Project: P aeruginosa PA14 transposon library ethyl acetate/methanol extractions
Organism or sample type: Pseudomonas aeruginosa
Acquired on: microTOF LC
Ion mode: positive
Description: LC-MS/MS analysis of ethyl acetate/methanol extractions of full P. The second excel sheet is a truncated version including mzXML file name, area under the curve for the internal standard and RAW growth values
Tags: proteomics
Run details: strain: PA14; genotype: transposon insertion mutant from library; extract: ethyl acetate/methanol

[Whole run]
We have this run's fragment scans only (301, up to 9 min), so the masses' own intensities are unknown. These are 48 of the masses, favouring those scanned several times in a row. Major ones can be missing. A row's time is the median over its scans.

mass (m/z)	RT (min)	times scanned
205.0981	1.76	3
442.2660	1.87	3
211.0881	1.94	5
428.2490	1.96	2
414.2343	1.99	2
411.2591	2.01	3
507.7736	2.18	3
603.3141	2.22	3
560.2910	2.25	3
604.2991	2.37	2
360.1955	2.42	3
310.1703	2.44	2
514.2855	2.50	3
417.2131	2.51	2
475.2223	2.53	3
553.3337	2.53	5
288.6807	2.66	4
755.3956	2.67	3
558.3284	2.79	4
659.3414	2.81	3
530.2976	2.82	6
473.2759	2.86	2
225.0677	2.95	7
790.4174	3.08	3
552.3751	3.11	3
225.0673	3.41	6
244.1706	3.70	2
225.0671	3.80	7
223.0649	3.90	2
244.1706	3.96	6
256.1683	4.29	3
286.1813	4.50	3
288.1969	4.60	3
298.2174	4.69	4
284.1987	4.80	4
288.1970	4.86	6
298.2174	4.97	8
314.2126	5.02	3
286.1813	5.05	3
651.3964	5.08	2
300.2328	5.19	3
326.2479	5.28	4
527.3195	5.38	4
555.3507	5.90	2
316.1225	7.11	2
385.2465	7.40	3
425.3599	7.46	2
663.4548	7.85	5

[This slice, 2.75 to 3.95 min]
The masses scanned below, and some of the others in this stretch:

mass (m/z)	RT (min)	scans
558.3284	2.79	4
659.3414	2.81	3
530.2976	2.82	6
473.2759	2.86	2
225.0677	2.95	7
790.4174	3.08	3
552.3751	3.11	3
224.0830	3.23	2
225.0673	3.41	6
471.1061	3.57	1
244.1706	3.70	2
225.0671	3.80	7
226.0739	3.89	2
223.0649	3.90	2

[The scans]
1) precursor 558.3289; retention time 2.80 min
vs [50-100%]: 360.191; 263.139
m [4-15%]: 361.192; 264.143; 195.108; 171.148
Likely CC(C)C(N)C(=O)NC(C(=O)N1CCCC1C(=O)N1CCCC1C(=O)NC(Cc1ccccc1)C(=O)O)C(C)C or a close isomer (C29H43N5O6, [M+H]+).
Peak formulas, by exact mass:
m/z 171.148 C9H19N2O+
m/z 195.108 C5H15N4O4+
m/z 263.139 C14H19N2O3+
m/z 360.191 C19H26N3O4+ loss of C10H18N2O2

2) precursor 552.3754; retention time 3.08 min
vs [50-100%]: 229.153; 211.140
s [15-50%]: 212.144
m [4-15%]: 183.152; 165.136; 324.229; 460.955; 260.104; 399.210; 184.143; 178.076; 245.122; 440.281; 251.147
Ion formula probably C28H50N5O6+.
Peak formulas, by exact mass:
m/z 165.136 C5H17N4O2+
m/z 184.143 C9H18N3O+
m/z 211.140 C6H19N4O4+
m/z 229.153 C11H21N2O3+
m/z 245.122 C9H17N4O4+
m/z 251.147 C11H23O6+
m/z 324.229 C17H30N3O3+
Candidates for C28H49N5O6 [M+H]+, with the chance of each:
CCC(C)C(N)C(=O)N1CCCC1C(=O)NC(C(=O)N1CCCC1C(=O)NC(C(=O)O)C(C)CC)C(C)CC (in silico) (0.18)
something else (0.82)

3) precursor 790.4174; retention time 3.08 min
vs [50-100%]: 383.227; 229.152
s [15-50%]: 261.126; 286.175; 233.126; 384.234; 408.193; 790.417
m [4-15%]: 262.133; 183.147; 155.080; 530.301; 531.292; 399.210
Tentatively CCC(C)C(NC(=O)C1CCCN1C(=O)CNC(=O)C1CCCN1C(=O)C(Cc1ccccc1)NC(=O)C1CCCN1C(=O)C(N)Cc1ccc(O)cc1)C(=O)O or a related isomer (C41H55N7O9, [M+H]+).
Peak formulas, by exact mass:
m/z 229.152 C11H21N2O3+
m/z 261.126 C19H17O+
m/z 262.133 C17H16N3+
m/z 790.417 C41H56N7O9+ precursor

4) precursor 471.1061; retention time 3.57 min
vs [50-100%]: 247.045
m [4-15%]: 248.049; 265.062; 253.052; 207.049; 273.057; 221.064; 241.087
Ion formula probably C26H16N4NaO4+. A better scan would help confirm this.

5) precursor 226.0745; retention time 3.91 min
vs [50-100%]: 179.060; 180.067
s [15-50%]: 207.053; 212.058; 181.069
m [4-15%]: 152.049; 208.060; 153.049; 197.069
Likely calcium adduct ion: CaC6H18O6+. A better scan would help confirm this.

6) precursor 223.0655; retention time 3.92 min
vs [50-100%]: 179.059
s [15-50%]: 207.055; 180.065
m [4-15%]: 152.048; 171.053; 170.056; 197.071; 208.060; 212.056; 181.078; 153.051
Likely calcium adduct ion: CaC10H15O3+. A better scan would help confirm this.

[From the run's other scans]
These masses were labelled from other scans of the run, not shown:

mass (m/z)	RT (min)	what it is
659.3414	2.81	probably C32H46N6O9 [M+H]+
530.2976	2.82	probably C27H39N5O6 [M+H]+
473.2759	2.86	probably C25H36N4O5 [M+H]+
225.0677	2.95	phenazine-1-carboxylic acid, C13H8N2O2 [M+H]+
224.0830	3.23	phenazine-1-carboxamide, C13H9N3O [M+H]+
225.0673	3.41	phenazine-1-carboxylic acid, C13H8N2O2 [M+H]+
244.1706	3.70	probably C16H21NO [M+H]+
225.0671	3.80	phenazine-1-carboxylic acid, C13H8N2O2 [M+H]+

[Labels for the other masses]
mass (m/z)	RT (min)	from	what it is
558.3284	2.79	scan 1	likely CC(C)C(N)C(=O)NC(C(=O)N1CCCC1C(=O)N1CCCC1C(=O)NC(Cc1ccccc1)C(=O)O)C(C)C or an isomer, C29H43N5O6 [M+H]+
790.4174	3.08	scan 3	tentatively CCC(C)C(NC(=O)C1CCCN1C(=O)CNC(=O)C1CCCN1C(=O)C(Cc1ccccc1)NC(=O)C1CCCN1C(=O)C(N)Cc1ccc(O)cc1)C(=O)O or an isomer, C41H55N7O9 [M+H]+
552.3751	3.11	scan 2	tentatively C28H50N5O6+
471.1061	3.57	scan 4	tentatively C26H16N4NaO4+
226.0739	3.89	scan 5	probably a calcium adduct ion
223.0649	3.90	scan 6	probably a calcium adduct ion